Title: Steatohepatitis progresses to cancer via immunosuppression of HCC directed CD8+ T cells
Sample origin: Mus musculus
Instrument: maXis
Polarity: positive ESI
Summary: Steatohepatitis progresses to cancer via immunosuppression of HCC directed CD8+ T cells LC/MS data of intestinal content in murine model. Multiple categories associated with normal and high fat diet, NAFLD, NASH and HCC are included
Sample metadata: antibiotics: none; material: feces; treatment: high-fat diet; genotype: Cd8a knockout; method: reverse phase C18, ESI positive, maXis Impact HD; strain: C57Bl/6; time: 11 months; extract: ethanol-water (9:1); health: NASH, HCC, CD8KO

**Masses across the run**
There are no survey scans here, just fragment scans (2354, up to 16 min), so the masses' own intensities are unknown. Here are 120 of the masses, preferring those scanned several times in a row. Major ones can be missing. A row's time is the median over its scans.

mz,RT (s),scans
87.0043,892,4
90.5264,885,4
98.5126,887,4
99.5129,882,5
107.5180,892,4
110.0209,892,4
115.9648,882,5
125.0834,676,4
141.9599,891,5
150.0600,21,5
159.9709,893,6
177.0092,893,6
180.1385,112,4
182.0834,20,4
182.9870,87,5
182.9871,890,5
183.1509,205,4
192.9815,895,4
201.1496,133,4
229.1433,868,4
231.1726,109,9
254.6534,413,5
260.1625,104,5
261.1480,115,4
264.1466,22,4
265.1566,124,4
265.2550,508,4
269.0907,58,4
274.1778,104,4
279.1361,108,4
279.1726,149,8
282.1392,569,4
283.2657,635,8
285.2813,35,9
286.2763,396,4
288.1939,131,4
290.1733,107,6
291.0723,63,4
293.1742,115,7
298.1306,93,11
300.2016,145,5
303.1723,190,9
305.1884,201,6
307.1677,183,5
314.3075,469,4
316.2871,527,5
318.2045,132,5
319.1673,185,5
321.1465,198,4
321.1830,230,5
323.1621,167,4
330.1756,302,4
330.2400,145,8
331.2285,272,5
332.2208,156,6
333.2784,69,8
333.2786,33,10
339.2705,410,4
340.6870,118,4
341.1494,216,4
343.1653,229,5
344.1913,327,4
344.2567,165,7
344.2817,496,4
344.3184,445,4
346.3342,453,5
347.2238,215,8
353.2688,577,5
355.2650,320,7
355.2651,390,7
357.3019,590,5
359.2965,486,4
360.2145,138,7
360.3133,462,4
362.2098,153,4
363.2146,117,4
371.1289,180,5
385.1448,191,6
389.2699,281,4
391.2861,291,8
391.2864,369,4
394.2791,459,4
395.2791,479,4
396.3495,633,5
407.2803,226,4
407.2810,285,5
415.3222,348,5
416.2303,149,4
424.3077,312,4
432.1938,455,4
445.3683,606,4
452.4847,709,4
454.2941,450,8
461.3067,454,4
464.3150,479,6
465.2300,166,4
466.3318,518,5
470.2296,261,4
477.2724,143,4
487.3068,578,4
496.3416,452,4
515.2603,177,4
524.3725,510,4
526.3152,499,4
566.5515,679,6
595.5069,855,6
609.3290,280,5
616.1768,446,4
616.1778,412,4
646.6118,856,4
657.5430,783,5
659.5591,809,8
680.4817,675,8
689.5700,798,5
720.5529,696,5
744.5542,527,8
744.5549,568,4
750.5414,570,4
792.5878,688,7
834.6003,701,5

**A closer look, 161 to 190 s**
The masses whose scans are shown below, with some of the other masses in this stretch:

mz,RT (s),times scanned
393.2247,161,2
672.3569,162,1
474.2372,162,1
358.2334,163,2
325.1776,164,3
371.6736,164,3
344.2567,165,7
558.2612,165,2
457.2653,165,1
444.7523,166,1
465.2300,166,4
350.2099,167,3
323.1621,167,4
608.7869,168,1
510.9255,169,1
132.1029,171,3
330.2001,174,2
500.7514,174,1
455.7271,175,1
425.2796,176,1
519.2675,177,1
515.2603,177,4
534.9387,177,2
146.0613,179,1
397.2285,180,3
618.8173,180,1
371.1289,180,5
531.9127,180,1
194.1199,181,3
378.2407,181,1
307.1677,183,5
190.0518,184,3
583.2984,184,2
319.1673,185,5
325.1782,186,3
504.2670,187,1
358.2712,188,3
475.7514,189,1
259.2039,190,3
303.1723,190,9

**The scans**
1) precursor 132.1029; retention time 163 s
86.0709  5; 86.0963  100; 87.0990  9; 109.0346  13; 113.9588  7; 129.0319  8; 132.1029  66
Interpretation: The ion is C6H14NO2+. Confidence 1.00. Likely class: Carboxylic acids and derivatives. Possibly formed in the source.
Peaks:
- 132.1029 = precursor
- 86.0963 = C5H12N+

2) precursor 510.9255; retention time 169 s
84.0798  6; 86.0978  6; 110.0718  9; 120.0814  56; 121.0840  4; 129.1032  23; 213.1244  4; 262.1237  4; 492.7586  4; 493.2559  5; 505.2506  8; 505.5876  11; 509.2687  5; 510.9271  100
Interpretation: Low-mass fragments fit 120.0814 C8H10N+, 86.0978 C5H12N+, 84.0798 C5H10N+. Commonly read as 120.0814 (phenylalanine immonium), though other structures fit.

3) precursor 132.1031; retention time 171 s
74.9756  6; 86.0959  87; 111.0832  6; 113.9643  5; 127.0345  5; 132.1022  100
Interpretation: C6H14NO2+; most likely C6H13NO2 as [M+H]+. No structure assigned. Confidence 0.83. Likely class: Carboxylic acids and derivatives.
Peaks:
- 132.1022 = precursor
- 86.0959 = C5H12N+

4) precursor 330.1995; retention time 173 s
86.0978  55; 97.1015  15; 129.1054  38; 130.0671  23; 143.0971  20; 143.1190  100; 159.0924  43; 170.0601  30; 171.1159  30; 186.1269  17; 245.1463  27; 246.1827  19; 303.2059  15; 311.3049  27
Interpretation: Low-mass fragments fit 97.1015 C7H13+, 86.0978 C5H12N+. Commonly read as 86.0978 (leucine or isoleucine immonium), though other structures fit.

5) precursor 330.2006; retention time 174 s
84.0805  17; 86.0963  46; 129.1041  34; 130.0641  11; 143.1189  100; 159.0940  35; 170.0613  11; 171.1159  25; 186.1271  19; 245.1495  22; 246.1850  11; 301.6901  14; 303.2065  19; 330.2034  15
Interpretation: Low-mass fragments fit 86.0963 C5H12N+, 84.0805 C5H10N+. Commonly read as 86.0963 (leucine or isoleucine immonium), 84.0805 (lysine or pipecolate immonium), though other structures fit.

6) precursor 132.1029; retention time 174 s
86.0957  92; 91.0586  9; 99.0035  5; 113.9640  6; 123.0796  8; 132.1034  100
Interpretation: C6H14NO2+; most likely C6H13NO2 as [M+H]+. No structure assigned. Confidence 0.75. Likely class: Carboxylic acids and derivatives.
Peaks:
- 132.1034 = precursor
- 86.0957 = C5H12N+

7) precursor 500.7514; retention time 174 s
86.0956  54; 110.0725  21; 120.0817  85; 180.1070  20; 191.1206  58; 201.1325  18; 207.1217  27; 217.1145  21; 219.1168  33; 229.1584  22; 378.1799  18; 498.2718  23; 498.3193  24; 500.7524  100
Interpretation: Low-mass fragments fit 86.0956 C5H12N+. Commonly read as 86.0956 (leucine or isoleucine immonium), though other structures fit.

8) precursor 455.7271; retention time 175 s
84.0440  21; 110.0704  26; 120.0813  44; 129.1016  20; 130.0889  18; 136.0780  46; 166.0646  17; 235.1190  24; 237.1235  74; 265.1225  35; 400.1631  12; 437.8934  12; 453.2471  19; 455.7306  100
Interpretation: Low-mass fragments fit 120.0813 C8H10N+. Commonly read as 120.0813 (phenylalanine immonium), though other structures fit.

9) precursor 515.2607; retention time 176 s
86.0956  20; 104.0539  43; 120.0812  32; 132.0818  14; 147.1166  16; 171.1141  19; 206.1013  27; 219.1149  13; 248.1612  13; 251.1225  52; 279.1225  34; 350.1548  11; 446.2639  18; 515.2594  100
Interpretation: Low-mass fragments fit 120.0812 C8H10N+, 86.0956 C5H12N+. Commonly read as 120.0812 (phenylalanine immonium), 86.0956 (leucine or isoleucine immonium), though other structures fit.

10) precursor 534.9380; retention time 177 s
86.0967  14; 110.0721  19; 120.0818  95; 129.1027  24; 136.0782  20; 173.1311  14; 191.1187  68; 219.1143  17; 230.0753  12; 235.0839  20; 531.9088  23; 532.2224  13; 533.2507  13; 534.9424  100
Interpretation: Low-mass fragments fit 86.0967 C5H12N+.

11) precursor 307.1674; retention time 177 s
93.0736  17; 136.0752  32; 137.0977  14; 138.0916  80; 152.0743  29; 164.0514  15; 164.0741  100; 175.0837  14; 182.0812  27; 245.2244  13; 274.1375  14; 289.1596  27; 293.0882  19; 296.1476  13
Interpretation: Ion formula probably C16H23N2O4+. This scan alone may not settle the call.

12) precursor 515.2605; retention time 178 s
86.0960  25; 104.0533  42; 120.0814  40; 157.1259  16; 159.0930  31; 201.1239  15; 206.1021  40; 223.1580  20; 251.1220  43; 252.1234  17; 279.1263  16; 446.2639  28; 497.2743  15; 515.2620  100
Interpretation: Low-mass fragments fit 86.0960 C5H12N+. Commonly read as 86.0960 (leucine or isoleucine immonium), though other structures fit.

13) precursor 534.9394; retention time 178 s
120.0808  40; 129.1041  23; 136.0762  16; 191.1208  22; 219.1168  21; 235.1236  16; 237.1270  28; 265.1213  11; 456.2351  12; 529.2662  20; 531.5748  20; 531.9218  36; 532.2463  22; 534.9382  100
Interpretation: Unassigned.

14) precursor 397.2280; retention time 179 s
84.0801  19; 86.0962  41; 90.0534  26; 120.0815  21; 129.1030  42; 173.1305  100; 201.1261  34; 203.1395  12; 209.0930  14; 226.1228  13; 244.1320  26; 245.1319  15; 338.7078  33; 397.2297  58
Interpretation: Low-mass fragments fit 90.0534 C3H8NO2+, 86.0962 C5H12N+, 84.0801 C5H10N+. Commonly read as 86.0962 (leucine or isoleucine immonium), 84.0801 (lysine or pipecolate immonium), though other structures fit.

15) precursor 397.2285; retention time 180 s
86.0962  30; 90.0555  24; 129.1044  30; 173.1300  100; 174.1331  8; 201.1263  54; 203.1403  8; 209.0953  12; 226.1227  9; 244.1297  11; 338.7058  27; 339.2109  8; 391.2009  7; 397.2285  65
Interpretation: Low-mass fragments fit 90.0555 C3H8NO2+, 86.0962 C5H12N+. Commonly read as 86.0962 (leucine or isoleucine immonium), though other structures fit.

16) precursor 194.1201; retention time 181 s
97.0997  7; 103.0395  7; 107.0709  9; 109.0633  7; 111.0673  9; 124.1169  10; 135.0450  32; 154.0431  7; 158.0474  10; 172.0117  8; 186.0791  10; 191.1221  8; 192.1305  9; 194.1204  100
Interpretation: Precursor loses C3H9N to 135.0450.

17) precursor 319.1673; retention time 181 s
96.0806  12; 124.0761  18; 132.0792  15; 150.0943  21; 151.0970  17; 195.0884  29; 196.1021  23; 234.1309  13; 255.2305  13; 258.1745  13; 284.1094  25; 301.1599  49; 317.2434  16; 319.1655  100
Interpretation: Ion formula probably C17H23N2O4+. This scan alone may not settle the call.

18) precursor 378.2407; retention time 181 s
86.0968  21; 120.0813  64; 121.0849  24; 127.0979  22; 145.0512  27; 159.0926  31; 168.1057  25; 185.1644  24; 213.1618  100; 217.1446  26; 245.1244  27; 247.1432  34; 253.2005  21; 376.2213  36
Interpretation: Ion formula probably C20H32N3O4+. This scan alone may not settle the call. Confidence 0.83.
Peaks:
- 247.1432 = C14H19N2O2+
- 217.1446 = C11H21O4+
- 185.1644 = C10H21N2O+
- 159.0926 = C10H11N2+
- 145.0512 = C6H9O4+
- 120.0813 = C8H10N+
- 86.0968 = C5H12N+
Chance of each structure for C20H31N3O4 [M+H]+:
- 7% Val-Ile-Phe, CCC(C)C(NC(=O)C(N)C(C)C)C(=O)NC(Cc1ccccc1)C(=O)O
- 4% Ile-Val-Phe, CCC(C)C(N)C(=O)NC(C(=O)NC(Cc1ccccc1)C(=O)O)C(C)C
- 3% Val-Leu-Phe, CC(C)CC(NC(=O)C(N)C(C)C)C(=O)NC(Cc1ccccc1)C(=O)O
- 3% Leu-Val-Phe, CC(C)CC(N)C(=O)NC(C(=O)NC(Cc1ccccc1)C(=O)O)C(C)C
- 83% none of these

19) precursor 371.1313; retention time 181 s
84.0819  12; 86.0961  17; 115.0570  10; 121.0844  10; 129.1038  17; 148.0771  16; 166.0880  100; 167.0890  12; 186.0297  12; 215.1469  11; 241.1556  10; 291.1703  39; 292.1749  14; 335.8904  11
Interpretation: Low-mass fragments fit 129.1038 C6H13N2O+, 121.0844 C5H13O3+, 86.0961 C5H12N+, 84.0819 C5H10N+. Commonly read as 86.0961 (leucine or isoleucine immonium), though other structures fit.

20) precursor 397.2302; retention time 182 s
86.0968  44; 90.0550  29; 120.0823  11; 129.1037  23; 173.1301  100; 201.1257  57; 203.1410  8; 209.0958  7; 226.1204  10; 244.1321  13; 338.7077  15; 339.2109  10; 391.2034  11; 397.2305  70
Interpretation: Low-mass fragments fit 129.1037 C6H13N2O+, 90.0550 C3H8NO2+, 86.0968 C5H12N+. Commonly read as 86.0968 (leucine or isoleucine immonium), though other structures fit.

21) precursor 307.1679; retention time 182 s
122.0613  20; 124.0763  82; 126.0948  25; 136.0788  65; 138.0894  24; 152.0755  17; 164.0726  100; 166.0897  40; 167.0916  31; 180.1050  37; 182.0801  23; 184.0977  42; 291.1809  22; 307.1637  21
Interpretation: Ion formula probably C16H23N2O4+. This scan alone may not settle the call. Some main peaks are unassigned, so the spectrum may be mixed.

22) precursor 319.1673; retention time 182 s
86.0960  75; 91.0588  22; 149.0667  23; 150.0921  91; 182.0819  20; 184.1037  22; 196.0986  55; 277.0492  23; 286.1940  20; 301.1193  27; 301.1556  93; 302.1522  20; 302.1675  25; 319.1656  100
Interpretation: C17H23N2O4+; most likely C17H22N2O4 as [M+H]+. No structure assigned. This scan alone may not settle the call. Confidence 0.73.
Peaks:
- 319.1656 = precursor
- 301.1556 = C17H21N2O3+
- 196.0986 = C10H14NO3+
- 182.0819 = C9H12NO3+
- 150.0921 = C9H12NO+
- 86.0960 = C5H12N+
Chance of each structure for C17H22N2O4 [M+H]+:
- 10% CCc1c(Cc2[nH]c(C(=O)O)c(C)c2CC)[nH]c(C(=O)O)c1C
- 90% none of these

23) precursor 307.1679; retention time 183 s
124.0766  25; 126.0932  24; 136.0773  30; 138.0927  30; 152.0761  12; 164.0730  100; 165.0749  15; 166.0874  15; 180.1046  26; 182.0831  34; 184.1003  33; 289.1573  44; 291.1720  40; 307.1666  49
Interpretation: The ion is C16H23N2O4+.

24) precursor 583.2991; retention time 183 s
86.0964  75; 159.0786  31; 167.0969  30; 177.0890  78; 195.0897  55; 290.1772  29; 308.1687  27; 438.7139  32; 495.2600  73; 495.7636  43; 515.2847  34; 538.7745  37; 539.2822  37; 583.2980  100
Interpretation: Low-mass fragments fit 86.0964 C5H12N+. Commonly read as 86.0964 (leucine or isoleucine immonium), though other structures fit.

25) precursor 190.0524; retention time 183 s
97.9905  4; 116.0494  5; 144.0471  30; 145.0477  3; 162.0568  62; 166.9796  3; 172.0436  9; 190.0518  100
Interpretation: C7H12NO3S+; most likely C7H11NO3S as [M+H]+. No structure assigned. Confidence 0.95. Likely class: Carboxylic acids and derivatives.
Peaks:
- 190.0518 = precursor
- 172.0436 = C7H10NO2S+
- 162.0568 = C6H12NO2S+
- 144.0471 = C6H10NOS+
Chance of each structure for C7H11NO3S [M+H]+:
- 9% CC(NC1CCSC1=O)C(=O)O
- 9% CC1(C)SCC(C(=O)O)N1C=O
- 5% 3-[formyl(methyl)amino]thiolane-3-carboxylic acid, CN(C=O)C1(C(=O)O)CCSC1
- 4% 3-formyl-5,5-dimethyl-1,3-thiazolidine-4-carboxylic acid, CC1(C)SCN(C=O)C1C(=O)O
- 4% 6,6-dimethyl-5-oxothiomorpholine-3-carboxylic acid, CC1(C)SCC(C(=O)O)NC1=O
- 69% none of these

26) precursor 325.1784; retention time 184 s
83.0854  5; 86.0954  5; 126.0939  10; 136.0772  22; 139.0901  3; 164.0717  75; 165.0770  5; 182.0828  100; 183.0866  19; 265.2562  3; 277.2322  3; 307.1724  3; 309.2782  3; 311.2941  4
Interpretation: Ion formula probably C16H25N2O5+. This ion alone may not settle the call. Confidence 0.65.
Peaks:
- 182.0828 = C9H12NO3+
- 164.0717 = C9H10NO2+
- 136.0772 = C8H10NO+
- 86.0954 = C5H12N+
- 83.0854 = C6H11+

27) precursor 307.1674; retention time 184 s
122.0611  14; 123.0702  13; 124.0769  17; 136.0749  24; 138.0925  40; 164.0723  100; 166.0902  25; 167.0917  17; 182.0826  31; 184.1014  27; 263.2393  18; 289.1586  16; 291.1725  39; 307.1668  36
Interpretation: C16H23N2O4+; most likely C16H22N2O4 as [M+H]+. No structure assigned. This scan alone may not settle the call. Confidence 0.75.
Peaks:
- 307.1668 = precursor
- 182.0826 = C9H12NO3+
- 164.0723 = C9H10NO2+
- 138.0925 = C8H12NO+
- 136.0749 = C8H10NO+
- 124.0769 = C7H10NO+
- 122.0611 = C7H8NO+

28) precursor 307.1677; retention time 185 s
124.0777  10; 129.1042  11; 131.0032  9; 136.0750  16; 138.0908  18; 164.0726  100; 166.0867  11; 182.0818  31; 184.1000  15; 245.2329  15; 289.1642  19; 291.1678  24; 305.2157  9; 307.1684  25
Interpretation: Ion formula probably C16H23N2O4+. This scan alone may not settle the call.

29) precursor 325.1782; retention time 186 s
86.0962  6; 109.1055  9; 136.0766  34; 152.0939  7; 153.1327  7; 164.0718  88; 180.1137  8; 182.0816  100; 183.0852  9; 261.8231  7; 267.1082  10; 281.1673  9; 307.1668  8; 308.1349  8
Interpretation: Ion formula probably C16H25N2O5+. This ion alone may not settle the call. Confidence 0.63.
Peaks:
- 307.1668 = C16H23N2O4+
- 182.0816 = C9H12NO3+
- 164.0718 = C9H10NO2+
- 136.0766 = C8H10NO+
- 86.0962 = C5H12N+

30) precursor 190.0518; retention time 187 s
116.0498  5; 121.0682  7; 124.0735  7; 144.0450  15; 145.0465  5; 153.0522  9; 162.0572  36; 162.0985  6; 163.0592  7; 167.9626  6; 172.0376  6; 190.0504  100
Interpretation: Ion formula probably C10H8NO3+. This scan alone may not settle the call.

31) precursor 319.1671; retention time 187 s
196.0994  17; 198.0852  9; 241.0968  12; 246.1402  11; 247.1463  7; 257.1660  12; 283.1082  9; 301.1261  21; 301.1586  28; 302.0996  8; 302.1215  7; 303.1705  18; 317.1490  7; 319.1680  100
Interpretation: Ion formula probably C17H23N2O4+. This scan alone may not settle the call.

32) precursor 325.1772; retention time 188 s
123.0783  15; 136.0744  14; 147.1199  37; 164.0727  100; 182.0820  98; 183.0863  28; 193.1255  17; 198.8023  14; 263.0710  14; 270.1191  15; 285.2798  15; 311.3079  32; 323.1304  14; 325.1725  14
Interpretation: Ion formula probably C16H25N2O5+. This scan alone may not settle the call. Some main peaks are unassigned, so the spectrum may be mixed.

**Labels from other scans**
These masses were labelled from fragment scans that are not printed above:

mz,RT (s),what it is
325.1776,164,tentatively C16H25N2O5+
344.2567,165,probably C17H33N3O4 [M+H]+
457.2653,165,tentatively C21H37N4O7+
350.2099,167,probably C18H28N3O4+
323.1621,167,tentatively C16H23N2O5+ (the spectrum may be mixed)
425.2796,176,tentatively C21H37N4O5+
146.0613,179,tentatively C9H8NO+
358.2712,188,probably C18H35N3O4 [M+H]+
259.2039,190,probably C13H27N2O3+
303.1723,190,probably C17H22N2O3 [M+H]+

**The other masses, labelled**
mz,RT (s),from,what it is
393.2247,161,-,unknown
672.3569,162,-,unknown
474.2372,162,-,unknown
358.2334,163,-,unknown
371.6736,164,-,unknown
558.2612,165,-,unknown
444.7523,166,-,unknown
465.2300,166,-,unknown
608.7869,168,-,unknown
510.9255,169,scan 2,unknown
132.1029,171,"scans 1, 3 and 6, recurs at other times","probably C6H13NO2 [M+H]+ (perhaps background, or a peak's tail)"
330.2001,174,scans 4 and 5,unknown
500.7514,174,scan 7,unknown
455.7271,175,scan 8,unknown
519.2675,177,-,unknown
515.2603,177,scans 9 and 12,unknown
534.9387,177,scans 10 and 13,unknown
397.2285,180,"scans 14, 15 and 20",unknown
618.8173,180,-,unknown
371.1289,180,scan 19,unknown
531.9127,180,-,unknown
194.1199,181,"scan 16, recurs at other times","unknown (perhaps background, or a peak's tail)"
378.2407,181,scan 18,tentatively C20H32N3O4+
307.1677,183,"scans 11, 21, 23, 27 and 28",probably C16H22N2O4 [M+H]+
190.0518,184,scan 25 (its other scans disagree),probably C7H11NO3S [M+H]+
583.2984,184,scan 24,unknown
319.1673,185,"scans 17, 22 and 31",probably C17H22N2O4 [M+H]+
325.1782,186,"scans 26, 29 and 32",tentatively C16H25N2O5+
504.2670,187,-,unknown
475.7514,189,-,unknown